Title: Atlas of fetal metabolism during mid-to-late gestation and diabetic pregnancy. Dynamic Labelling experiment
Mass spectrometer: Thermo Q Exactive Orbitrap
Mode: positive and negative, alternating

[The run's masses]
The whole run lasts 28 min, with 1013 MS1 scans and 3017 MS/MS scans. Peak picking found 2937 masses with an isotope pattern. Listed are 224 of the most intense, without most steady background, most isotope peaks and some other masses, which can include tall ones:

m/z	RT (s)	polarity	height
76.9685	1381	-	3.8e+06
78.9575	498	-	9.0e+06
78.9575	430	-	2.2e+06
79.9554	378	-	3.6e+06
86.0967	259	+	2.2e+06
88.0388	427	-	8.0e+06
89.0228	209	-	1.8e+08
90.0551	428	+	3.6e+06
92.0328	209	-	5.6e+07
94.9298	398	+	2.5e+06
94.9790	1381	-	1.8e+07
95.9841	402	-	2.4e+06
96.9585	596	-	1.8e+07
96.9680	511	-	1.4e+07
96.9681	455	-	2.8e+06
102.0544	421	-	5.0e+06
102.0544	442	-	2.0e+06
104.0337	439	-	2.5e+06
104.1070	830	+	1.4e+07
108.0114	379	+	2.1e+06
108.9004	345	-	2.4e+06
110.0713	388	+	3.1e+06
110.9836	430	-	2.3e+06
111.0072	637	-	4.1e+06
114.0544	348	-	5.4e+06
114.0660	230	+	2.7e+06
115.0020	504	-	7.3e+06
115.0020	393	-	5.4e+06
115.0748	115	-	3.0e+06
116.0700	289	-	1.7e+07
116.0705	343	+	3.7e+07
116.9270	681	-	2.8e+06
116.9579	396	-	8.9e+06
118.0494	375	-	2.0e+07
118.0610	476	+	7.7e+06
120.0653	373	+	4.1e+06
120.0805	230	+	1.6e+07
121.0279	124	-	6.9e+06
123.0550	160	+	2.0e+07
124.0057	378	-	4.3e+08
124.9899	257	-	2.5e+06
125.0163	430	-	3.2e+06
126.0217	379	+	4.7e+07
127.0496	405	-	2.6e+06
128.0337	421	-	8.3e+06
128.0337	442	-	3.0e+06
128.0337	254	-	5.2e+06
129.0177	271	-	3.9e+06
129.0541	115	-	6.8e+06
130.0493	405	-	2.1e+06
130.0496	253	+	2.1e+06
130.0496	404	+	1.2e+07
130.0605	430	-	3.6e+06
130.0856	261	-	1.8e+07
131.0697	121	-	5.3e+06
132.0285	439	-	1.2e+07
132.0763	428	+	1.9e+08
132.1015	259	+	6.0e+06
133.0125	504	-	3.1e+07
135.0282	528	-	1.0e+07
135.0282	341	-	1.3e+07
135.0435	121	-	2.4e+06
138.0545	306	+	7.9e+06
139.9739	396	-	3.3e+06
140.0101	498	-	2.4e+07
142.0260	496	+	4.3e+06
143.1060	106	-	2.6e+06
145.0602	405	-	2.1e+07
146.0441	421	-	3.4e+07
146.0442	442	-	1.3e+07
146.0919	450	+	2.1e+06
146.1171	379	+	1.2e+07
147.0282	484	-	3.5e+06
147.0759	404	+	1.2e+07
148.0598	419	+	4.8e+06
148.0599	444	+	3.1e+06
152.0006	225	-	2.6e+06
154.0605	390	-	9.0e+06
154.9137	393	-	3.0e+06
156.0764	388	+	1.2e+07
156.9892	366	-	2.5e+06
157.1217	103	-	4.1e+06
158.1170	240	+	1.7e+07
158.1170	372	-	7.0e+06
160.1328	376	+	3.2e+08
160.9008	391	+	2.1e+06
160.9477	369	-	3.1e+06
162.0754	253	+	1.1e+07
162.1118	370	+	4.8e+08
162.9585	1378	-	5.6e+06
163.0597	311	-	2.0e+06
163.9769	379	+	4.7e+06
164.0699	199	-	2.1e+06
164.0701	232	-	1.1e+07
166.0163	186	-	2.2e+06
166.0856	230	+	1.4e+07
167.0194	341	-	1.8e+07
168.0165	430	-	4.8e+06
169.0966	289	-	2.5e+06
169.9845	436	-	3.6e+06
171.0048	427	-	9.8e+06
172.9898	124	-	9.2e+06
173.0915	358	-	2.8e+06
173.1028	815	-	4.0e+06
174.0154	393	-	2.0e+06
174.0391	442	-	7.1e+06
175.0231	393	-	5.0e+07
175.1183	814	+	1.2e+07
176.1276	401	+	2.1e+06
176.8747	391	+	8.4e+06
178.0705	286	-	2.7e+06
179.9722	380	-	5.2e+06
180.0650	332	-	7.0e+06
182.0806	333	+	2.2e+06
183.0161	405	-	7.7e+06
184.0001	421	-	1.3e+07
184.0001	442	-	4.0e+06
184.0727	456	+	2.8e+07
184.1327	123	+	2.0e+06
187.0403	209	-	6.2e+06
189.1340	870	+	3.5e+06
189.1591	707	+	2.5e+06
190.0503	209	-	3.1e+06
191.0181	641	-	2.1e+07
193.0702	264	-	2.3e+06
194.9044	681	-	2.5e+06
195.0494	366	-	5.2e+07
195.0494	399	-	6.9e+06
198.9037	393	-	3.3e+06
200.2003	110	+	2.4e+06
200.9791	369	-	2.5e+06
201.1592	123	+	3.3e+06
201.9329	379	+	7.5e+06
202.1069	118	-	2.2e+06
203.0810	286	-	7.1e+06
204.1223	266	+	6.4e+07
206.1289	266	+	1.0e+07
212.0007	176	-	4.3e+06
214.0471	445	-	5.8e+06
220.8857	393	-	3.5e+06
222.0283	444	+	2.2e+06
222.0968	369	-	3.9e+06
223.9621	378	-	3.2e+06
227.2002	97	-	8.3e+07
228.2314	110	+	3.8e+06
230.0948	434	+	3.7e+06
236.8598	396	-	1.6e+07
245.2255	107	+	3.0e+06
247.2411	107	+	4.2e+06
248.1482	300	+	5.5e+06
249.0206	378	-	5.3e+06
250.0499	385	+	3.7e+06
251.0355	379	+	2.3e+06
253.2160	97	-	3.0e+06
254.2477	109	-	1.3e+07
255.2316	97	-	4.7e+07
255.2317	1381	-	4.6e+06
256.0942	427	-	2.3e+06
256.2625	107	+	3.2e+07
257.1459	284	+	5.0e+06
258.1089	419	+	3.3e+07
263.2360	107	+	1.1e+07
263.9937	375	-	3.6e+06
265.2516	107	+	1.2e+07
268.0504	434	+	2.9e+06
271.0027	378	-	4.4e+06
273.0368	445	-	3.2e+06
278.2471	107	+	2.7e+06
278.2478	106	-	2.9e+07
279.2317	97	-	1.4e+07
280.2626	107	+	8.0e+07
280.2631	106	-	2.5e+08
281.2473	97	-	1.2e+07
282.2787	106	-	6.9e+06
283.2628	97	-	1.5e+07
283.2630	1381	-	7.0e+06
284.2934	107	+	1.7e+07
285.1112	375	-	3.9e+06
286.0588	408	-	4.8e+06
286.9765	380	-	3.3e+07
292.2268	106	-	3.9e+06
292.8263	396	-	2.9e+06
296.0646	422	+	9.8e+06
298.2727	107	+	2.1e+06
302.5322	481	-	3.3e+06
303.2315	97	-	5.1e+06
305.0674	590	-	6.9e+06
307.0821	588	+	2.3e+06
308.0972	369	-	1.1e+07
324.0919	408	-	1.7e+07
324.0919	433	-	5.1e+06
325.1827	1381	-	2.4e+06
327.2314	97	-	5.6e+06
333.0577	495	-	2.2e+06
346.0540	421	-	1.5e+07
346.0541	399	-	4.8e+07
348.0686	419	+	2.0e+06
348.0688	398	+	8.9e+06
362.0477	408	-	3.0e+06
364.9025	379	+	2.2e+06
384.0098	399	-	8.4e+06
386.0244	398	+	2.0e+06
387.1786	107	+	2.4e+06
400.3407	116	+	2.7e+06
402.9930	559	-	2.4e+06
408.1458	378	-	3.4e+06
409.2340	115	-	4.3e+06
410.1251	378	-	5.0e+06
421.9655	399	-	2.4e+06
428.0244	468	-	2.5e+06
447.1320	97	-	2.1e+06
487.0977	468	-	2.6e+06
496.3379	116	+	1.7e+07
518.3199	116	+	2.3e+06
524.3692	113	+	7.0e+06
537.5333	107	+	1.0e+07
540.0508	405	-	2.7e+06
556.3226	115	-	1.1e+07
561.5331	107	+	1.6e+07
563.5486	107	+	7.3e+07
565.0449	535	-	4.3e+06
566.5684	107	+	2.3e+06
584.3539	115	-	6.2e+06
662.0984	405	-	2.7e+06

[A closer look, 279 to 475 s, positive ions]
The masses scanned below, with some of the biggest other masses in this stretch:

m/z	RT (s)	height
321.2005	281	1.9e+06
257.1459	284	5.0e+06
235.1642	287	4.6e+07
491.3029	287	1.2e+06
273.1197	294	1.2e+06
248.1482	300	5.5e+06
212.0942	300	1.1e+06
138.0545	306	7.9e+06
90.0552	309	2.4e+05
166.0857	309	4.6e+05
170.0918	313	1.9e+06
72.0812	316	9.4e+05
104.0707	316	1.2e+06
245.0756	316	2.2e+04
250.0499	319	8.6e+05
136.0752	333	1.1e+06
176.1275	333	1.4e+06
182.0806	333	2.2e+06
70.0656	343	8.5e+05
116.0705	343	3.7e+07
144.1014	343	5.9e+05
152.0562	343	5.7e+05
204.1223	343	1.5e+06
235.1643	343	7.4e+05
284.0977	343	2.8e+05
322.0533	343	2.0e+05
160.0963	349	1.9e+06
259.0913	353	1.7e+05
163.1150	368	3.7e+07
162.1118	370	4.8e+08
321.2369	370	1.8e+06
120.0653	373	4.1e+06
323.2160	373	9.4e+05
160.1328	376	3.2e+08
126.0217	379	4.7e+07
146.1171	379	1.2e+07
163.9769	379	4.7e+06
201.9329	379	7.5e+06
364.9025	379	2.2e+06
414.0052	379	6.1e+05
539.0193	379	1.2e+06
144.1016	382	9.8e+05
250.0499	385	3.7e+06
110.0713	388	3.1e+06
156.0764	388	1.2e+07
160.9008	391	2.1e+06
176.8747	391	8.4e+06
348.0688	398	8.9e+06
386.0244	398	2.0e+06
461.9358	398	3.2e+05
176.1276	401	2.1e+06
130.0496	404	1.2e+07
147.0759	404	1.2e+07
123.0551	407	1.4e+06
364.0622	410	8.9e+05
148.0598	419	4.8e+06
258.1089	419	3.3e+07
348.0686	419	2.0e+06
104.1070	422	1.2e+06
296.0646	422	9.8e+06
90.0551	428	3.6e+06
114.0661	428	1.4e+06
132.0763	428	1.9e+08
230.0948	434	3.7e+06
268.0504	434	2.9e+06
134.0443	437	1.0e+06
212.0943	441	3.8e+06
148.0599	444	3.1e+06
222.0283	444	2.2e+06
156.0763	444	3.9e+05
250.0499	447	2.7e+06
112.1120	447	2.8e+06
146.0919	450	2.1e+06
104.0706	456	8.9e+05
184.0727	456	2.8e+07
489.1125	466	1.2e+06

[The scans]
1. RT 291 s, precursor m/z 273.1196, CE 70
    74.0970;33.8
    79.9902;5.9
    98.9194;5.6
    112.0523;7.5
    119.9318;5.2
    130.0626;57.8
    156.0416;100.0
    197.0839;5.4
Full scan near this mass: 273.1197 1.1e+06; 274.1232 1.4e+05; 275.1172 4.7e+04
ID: The ion is C10H22KN2O4+. This ion alone may not settle the call. Estimated probability 0.93.
Peak formulas, by exact mass:
m/z 74.0970 C4H12N+
m/z 79.9902 C2H3KN+
m/z 112.0523 C4H11KN+
m/z 156.0416 C5H11KNO2+

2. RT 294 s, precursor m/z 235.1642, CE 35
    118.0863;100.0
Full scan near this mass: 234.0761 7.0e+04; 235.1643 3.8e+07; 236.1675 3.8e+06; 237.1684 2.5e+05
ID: The ion is C10H23N2O4+. This scan alone may not settle the call. Estimated probability 0.93.
Peak formulas, by exact mass:
m/z 118.0863 C5H12NO2+

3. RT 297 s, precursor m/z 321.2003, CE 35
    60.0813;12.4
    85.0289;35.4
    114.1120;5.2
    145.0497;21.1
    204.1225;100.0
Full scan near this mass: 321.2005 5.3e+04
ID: Tentative composition C14H29N2O6+. Estimated probability 0.67.
Peak formulas, by exact mass:
m/z 60.0813 C3H10N+
m/z 85.0289 C4H5O2+
m/z 145.0497 C6H9O4+
m/z 204.1225 C9H18NO4+

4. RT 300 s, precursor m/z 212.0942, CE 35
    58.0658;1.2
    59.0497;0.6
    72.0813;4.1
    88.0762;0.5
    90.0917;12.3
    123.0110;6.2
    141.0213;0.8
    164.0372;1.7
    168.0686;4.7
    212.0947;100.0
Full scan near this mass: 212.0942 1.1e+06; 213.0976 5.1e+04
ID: The ion is C7H18NO4S+. Estimated probability 1.00.
Peak formulas, by exact mass:
m/z 58.0658 C3H8N+
m/z 59.0497 C3H7O+
m/z 72.0813 C4H10N+
m/z 88.0762 C4H10NO+
m/z 90.0917 C4H12NO+
m/z 123.0110 C3H7O3S+
m/z 141.0213 C3H9O4S+
m/z 164.0372 C5H10NO3S+
m/z 168.0686 C5H14NO3S+
m/z 212.0947 C7H18NO4S+ (precursor)

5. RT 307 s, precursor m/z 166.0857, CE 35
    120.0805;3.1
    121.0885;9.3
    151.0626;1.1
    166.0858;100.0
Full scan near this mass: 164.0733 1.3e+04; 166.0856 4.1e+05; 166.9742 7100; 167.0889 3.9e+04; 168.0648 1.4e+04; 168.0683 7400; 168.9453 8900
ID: Likely formula C9H11NO2 ([M+H]+, ion C9H12NO2+). Estimated probability 0.77.
Possible structures for C9H11NO2 [M+H]+ (probability):
CC1=CC(=NO)C(C)=C(C)C1=O 0.23
other 0.77
Peak formulas, by exact mass:
m/z 120.0805 C8H10N+
m/z 121.0885 C8H11N+•
m/z 151.0626 C8H9NO2+•
m/z 166.0858 C9H12NO2+ (precursor)

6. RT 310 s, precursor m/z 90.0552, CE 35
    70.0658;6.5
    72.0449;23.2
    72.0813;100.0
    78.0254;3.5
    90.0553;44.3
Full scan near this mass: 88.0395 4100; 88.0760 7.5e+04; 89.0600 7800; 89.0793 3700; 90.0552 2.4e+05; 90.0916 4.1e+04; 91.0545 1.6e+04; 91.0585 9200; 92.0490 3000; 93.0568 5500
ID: The ion is C3H8NO2+.

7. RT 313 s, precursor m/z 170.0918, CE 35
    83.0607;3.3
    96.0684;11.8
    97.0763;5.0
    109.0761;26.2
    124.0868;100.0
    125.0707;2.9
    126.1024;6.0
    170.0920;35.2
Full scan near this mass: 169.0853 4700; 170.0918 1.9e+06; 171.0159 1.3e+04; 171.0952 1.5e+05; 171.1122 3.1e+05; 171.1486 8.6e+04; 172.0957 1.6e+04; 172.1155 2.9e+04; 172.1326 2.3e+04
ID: [M+H]+ of C7H11N3O2, probably 1-Methyl-L-histidine, Cn1cnc(CC(N)C(=O)O)c1. Estimated probability 0.79. Likely class: Carboxylic acids and derivatives.
Possible structures for C7H11N3O2 [M+H]+ (probability):
1-Methyl-L-histidine, Cn1cnc(CC(N)C(=O)O)c1 0.79
3-methylhistidine, Cn1cncc1CC(N)C(=O)O 0.04
other 0.17
Peak formulas, by exact mass:
m/z 97.0763 C5H9N2+ (*Cc1cn(C)cn1)
m/z 109.0761 C6H9N2+
m/z 124.0868 C6H10N3+
m/z 126.1024 C6H12N3+
m/z 170.0920 C7H12N3O2+ (precursor)

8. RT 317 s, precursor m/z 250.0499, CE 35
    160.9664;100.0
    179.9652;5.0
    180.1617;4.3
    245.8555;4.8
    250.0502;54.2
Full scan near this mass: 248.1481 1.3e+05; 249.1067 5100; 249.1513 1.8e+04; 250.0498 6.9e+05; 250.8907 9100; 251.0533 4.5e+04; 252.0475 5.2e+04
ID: Likely inorganic or metal-containing ion. Estimated probability 0.65.

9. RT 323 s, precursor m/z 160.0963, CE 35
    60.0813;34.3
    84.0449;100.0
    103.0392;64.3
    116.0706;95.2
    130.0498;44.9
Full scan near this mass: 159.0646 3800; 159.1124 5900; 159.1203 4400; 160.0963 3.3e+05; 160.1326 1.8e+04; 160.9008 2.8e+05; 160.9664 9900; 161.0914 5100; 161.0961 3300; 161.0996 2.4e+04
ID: Likely formula C7H13NO3 ([M+H]+, ion C7H14NO3+). Estimated probability 0.85.
Peak formulas, by exact mass:
m/z 60.0813 C3H10N+
m/z 84.0449 C4H6NO+
m/z 103.0392 C4H7O3+
m/z 116.0706 C5H10NO2+
m/z 130.0498 C5H8NO3+

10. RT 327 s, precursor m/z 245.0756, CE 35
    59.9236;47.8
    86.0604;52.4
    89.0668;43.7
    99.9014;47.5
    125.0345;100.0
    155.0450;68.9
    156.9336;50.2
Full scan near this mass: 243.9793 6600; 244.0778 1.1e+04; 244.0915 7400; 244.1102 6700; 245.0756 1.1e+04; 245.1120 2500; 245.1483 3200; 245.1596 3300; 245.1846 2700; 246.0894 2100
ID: [M+H]+ of C9H12N2O6; a weak lead is Pseudouridine, O=c1[nH]cc(C2OC(CO)C(O)C2O)c(=O)[nH]1 or something close to it. Estimated probability 0.66. The spectrum may be mixed.
Possible structures for C9H12N2O6 [M+H]+ (probability):
Pseudouridine, O=c1[nH]cc(C2OC(CO)C(O)C2O)c(=O)[nH]1 0.48
5-(3,4,5-trihydroxyoxan-2-yl)-1H-pyrimidine-2,4-dione, O=c1[nH]cc(C2OCC(O)C(O)C2O)c(=O)[nH]1 0.23
NC(=O)c1coc(C2OC(CO)C(O)C2O)n1 0.09
other 0.20
Peak formulas, by exact mass:
m/z 86.0604 C4H8NO+
m/z 125.0345 C5H5N2O2+
m/z 155.0450 C6H7N2O3+

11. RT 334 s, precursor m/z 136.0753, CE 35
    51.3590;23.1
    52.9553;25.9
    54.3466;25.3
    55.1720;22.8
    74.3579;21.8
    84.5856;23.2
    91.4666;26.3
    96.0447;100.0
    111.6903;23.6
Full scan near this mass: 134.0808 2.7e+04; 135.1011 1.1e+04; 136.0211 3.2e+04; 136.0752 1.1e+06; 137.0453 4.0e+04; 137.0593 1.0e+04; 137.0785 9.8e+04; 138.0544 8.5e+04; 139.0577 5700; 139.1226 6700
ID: The ion is C8H10NO+. This scan alone may not settle the call. Some main peaks are unassigned, so the spectrum may be mixed.

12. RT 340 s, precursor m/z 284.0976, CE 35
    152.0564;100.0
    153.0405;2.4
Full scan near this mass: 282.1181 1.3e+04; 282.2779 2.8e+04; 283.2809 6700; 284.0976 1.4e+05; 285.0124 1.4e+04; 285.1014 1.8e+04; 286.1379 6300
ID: [M+H]+ of C10H13N5O5; a weak lead is Guanosine, Nc1nc2c(ncn2C2OC(CO)C(O)C2O)c(=O)[nH]1 or something close to it. Estimated probability 0.57.
Possible structures for C10H13N5O5 [M+H]+ (probability):
Guanosine, Nc1nc2c(ncn2C2OC(CO)C(O)C2O)c(=O)[nH]1 0.21
other 0.79
Peak formulas, by exact mass:
m/z 152.0564 C5H6N5O+

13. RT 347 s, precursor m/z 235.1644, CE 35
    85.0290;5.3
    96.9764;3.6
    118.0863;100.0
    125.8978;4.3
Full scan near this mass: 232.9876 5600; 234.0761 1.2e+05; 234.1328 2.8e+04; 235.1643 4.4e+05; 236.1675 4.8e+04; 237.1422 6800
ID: Tentative composition C10H23N2O4+. Estimated probability 0.69.
Peak formulas, by exact mass:
m/z 85.0290 C4H5O2+
m/z 118.0863 C5H12NO2+

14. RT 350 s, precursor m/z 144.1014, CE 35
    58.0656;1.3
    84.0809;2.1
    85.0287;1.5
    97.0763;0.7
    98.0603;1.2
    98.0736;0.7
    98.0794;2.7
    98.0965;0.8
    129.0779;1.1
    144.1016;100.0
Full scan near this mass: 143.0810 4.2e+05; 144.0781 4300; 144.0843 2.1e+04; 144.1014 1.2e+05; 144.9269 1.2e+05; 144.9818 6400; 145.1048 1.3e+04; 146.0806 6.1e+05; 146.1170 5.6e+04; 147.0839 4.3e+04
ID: Tentative composition C7H14NO2+. Estimated probability 0.84.
Possible structures for C7H14NO2 [M]+ (probability):
trimethyl-(2-oxooxolan-3-yl)azanium, C[N+](C)(C)C1CCOC1=O 0.05
4-(trimethylammonio)but-2-enoate, C[N+](C)(C)CC=CC(=O)O 0.05
other 0.90
Peak formulas, by exact mass:
m/z 58.0656 C3H8N+
m/z 84.0809 C5H10N+
m/z 85.0287 C4H5O2+
m/z 98.0603 C5H8NO+
m/z 98.0965 C6H12N+
m/z 144.1016 C7H14NO2+ (precursor)

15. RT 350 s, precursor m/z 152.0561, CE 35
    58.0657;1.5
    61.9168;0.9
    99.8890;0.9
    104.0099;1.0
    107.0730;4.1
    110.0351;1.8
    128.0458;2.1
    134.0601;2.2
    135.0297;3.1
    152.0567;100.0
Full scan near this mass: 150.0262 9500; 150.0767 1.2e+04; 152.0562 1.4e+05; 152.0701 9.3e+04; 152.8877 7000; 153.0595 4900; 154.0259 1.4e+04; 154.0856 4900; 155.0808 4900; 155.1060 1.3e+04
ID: The ion is C5H6N5O+.

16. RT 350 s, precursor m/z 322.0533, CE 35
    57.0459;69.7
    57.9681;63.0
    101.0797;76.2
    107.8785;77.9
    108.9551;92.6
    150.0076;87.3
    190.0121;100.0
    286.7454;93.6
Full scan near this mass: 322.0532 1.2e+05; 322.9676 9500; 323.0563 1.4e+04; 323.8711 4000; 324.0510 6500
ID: Comes out with scan 12, and together they fit one molecule, C10H13N5O5, as [M+H]+ there and [M+K]+ here. The ion is then C10H13KN5O5+.

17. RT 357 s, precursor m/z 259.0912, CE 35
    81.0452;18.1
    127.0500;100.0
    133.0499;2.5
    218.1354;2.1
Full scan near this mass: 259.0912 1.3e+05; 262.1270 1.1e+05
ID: Likely formula C10H14N2O6 ([M+H]+, ion C10H15N2O6+). Estimated probability 0.97.
Possible structures for C10H14N2O6 [M+H]+ (probability):
Imidazoleacetic acid riboside, O=C(O)Cc1cn(C2OC(CO)C(O)C2O)cn1 0.45
other 0.55
Peak formulas, by exact mass:
m/z 81.0452 C4H5N2+
m/z 127.0500 C5H7N2O2+

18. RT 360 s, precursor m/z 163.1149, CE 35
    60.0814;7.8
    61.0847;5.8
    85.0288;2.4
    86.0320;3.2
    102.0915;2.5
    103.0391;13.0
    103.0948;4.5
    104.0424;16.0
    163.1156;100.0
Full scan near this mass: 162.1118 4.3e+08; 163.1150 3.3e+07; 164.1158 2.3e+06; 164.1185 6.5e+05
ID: The ion is C7H16NO3+. The selected precursor is its M+1 isotope peak.

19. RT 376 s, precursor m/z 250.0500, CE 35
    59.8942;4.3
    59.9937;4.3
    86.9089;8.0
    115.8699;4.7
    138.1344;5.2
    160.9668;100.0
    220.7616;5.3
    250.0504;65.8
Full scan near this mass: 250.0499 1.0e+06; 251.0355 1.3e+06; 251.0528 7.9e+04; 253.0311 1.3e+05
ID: Likely inorganic or metal-containing ion. Estimated probability 0.65.

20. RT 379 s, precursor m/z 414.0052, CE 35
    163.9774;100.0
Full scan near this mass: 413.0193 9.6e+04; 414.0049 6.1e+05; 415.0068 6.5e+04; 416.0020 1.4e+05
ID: Likely inorganic or metal-containing ion. This scan alone may not settle the call. Estimated probability 0.78.

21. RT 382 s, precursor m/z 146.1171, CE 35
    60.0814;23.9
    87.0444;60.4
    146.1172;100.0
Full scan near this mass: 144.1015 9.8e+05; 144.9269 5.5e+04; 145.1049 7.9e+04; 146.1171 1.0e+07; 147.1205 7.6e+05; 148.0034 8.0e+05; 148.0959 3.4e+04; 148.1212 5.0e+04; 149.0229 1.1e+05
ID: The ion is C7H16NO2+. Estimated probability 1.00.
Possible structures for C7H16NO2 [M]+ (probability):
Deoxycarnitine, C[N+](C)(C)CCCC(=O)O 0.41
Acetylcholine, CC(=O)OCC[N+](C)(C)C 0.32
other 0.27
Peak formulas, by exact mass:
m/z 60.0814 C3H10N+
m/z 87.0444 C4H7O2+
m/z 146.1172 C7H16NO2+ (precursor)

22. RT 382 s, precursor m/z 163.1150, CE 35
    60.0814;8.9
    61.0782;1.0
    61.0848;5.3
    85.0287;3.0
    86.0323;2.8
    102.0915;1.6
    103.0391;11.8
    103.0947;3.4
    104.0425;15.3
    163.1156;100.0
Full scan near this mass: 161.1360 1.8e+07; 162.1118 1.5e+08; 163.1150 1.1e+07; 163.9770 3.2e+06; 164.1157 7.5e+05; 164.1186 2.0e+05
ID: The ion is C7H16NO3+. The selected precursor is its M+1 isotope peak.

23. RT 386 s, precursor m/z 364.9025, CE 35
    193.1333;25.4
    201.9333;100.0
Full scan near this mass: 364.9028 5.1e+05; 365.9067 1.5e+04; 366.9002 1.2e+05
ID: Likely inorganic or metal-containing ion. Estimated probability 0.65.

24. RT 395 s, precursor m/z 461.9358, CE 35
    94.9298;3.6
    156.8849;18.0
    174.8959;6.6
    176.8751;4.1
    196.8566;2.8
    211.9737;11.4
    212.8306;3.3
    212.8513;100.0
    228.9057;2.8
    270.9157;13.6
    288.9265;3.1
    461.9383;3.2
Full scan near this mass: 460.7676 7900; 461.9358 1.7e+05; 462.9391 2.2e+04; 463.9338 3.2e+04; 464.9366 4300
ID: Likely inorganic or metal-containing ion. Estimated probability 0.65.

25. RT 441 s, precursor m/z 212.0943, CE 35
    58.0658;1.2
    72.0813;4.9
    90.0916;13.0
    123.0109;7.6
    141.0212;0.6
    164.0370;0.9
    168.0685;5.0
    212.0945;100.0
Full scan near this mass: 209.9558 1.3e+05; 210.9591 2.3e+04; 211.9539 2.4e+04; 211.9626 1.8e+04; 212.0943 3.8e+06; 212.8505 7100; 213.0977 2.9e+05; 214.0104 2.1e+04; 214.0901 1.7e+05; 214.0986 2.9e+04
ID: The ion is C7H18NO4S+. Estimated probability 1.00.
Peak formulas, by exact mass:
m/z 58.0658 C3H8N+
m/z 72.0813 C4H10N+
m/z 90.0916 C4H12NO+
m/z 123.0109 C3H7O3S+
m/z 141.0212 C3H9O4S+
m/z 164.0370 C5H10NO3S+
m/z 168.0685 C5H14NO3S+
m/z 212.0945 C7H18NO4S+ (precursor)

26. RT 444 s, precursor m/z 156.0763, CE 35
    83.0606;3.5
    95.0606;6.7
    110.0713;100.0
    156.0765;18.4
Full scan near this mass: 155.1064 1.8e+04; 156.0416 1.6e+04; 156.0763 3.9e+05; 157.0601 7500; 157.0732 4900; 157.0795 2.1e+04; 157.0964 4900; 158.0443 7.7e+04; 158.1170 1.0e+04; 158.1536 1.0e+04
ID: histidine, NC(Cc1c[nH]cn1)C(=O)O; C6H9N3O2, [M+H]+. No standard was run. Estimated probability 0.91.
Possible structures for C6H9N3O2 [M+H]+ (probability):
histidine, NC(Cc1c[nH]cn1)C(=O)O 0.91
other 0.09
Peak formulas, by exact mass:
m/z 95.0606 C5H7N2+
m/z 110.0713 C5H8N3+ histidine immonium
m/z 156.0765 C6H10N3O2+ (precursor)

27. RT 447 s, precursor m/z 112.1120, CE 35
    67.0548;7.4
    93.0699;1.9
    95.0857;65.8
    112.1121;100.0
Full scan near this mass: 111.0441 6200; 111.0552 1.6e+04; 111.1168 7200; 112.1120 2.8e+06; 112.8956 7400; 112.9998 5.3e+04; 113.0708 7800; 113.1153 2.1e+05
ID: The ion is C7H14N+. Estimated probability 1.00.
Peak formulas, by exact mass:
m/z 67.0548 C5H7+
m/z 95.0857 C7H11+
m/z 112.1121 C7H14N+ (precursor)

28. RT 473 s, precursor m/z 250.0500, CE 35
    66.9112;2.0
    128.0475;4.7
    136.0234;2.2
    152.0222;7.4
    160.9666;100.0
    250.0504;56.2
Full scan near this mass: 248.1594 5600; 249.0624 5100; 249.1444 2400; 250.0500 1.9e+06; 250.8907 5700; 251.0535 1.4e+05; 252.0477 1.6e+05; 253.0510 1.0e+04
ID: The ion is C7H17KNO4S+. This ion alone may not settle the call. Estimated probability 0.93.
Peak formulas, by exact mass:
m/z 128.0475 C4H11KNO+
m/z 160.9666 C3H6KO3S+
m/z 250.0504 C7H17KNO4S+ (precursor)

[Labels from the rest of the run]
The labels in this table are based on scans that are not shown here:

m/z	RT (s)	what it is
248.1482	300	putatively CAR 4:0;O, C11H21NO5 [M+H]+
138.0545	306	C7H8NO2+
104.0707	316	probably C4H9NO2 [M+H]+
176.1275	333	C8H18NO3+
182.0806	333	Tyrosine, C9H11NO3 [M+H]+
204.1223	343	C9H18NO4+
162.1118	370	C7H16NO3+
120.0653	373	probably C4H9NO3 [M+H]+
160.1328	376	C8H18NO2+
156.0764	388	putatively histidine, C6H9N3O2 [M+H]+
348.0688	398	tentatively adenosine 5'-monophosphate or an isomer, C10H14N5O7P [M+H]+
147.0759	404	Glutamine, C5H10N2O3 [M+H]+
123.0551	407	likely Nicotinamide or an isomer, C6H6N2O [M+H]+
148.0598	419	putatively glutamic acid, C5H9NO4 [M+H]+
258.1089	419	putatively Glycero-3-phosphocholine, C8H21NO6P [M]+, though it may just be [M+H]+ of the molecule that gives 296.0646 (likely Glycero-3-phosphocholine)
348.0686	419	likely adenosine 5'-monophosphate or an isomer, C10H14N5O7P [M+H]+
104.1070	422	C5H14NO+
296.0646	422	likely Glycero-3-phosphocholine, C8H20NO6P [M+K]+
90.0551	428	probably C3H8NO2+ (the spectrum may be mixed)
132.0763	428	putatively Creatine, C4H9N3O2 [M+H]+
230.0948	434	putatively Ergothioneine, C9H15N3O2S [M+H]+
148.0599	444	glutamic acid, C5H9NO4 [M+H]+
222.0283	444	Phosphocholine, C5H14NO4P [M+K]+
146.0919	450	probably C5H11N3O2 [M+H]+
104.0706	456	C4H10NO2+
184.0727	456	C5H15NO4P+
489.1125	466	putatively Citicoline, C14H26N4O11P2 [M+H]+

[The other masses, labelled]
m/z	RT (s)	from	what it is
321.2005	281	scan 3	tentatively C14H29N2O6+
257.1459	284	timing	probably [M+Na]+ of the molecule that gives 235.1642 (C10H22N2O4)
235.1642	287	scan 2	probably C10H23N2O4+, which with 257.1459 and 491.3029 fits [M+H]+ of C10H22N2O4
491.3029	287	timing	probably [2M+Na]+ of the molecule that gives 235.1642 (C10H22N2O4)
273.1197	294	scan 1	probably C10H22KN2O4+
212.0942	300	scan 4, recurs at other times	C7H18NO4S+ (perhaps background, or a peak's tail)
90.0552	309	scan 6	probably C3H8NO2+
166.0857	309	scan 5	probably C9H11NO2 [M+H]+
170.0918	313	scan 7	likely 1-Methyl-L-histidine, C7H11N3O2 [M+H]+
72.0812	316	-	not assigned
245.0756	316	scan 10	tentatively Pseudouridine or an isomer, C9H12N2O6 [M+H]+ (the spectrum may be mixed)
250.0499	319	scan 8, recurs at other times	probably an inorganic or metal-containing ion (perhaps background, or a peak's tail)
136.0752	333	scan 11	probably C8H10NO+ (the spectrum may be mixed)
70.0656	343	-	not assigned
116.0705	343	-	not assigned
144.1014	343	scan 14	tentatively C7H14NO2+
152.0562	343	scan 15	probably C5H6N5O+
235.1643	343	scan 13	tentatively C10H23N2O4+
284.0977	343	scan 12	tentatively Guanosine or an isomer, C10H13N5O5 [M+H]+
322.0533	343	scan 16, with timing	probably [M+K]+ of the molecule that gives 284.0977 (tentatively Guanosine or an isomer)
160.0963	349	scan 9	probably C7H13NO3 [M+H]+
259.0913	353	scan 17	probably C10H14N2O6 [M+H]+
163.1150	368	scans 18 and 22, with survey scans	probably an isotope peak of 162.1118
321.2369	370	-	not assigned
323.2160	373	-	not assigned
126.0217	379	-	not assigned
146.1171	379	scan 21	C7H16NO2+
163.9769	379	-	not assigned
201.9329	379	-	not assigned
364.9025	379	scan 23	probably an inorganic or metal-containing ion
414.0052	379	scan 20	probably an inorganic or metal-containing ion
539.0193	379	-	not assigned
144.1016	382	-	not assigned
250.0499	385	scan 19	probably an inorganic or metal-containing ion
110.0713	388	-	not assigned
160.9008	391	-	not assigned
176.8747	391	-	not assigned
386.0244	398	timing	probably [M+K]+ of the molecule that gives 348.0688 (tentatively adenosine 5'-monophosphate or an isomer)
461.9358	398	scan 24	probably an inorganic or metal-containing ion
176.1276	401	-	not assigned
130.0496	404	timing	probably [M+H-NH3]+ of the molecule that gives 147.0759 (Glutamine)
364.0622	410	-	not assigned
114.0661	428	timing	probably [M+H-H2O]+ of the molecule that gives 132.0763 (putatively Creatine)
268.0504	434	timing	probably [M+K]+ of the molecule that gives 230.0948 (putatively Ergothioneine)
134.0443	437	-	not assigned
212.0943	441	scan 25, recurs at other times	C7H18NO4S+ (perhaps background, or a peak's tail)
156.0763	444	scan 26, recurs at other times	histidine, C6H9N3O2 [M+H]+ (perhaps background, or a peak's tail)
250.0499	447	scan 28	probably C7H17KNO4S+
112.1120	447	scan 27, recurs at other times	C7H14N+ (perhaps background, or a peak's tail)

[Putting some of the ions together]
- At 287 s, 3 masses probably come from one molecule, C10H22N2O4: 235.1642 [M+H]+, 257.1459 [M+Na]+ and 491.3029 [2M+Na]+.
- At 343 s, 2 masses probably come from one molecule, tentatively Guanosine or an isomer (C10H13N5O5): 284.0977 [M+H]+ and 322.0533 [M+K]+.
- At 398 s, 2 masses probably come from one molecule, tentatively adenosine 5'-monophosphate or an isomer (C10H14N5O7P): 348.0688 [M+H]+ and 386.0244 [M+K]+.
- At 404 s, 2 masses probably come from one molecule, Glutamine (C5H10N2O3): 147.0759 [M+H]+ and 130.0496 [M+H-NH3]+.
- At 428 s, 2 masses probably come from one molecule, putatively Creatine (C4H9N3O2): 132.0763 [M+H]+ and 114.0661 [M+H-H2O]+.
- At 434 s, 2 masses probably come from one molecule, putatively Ergothioneine (C9H15N3O2S): 230.0948 [M+H]+ and 268.0504 [M+K]+.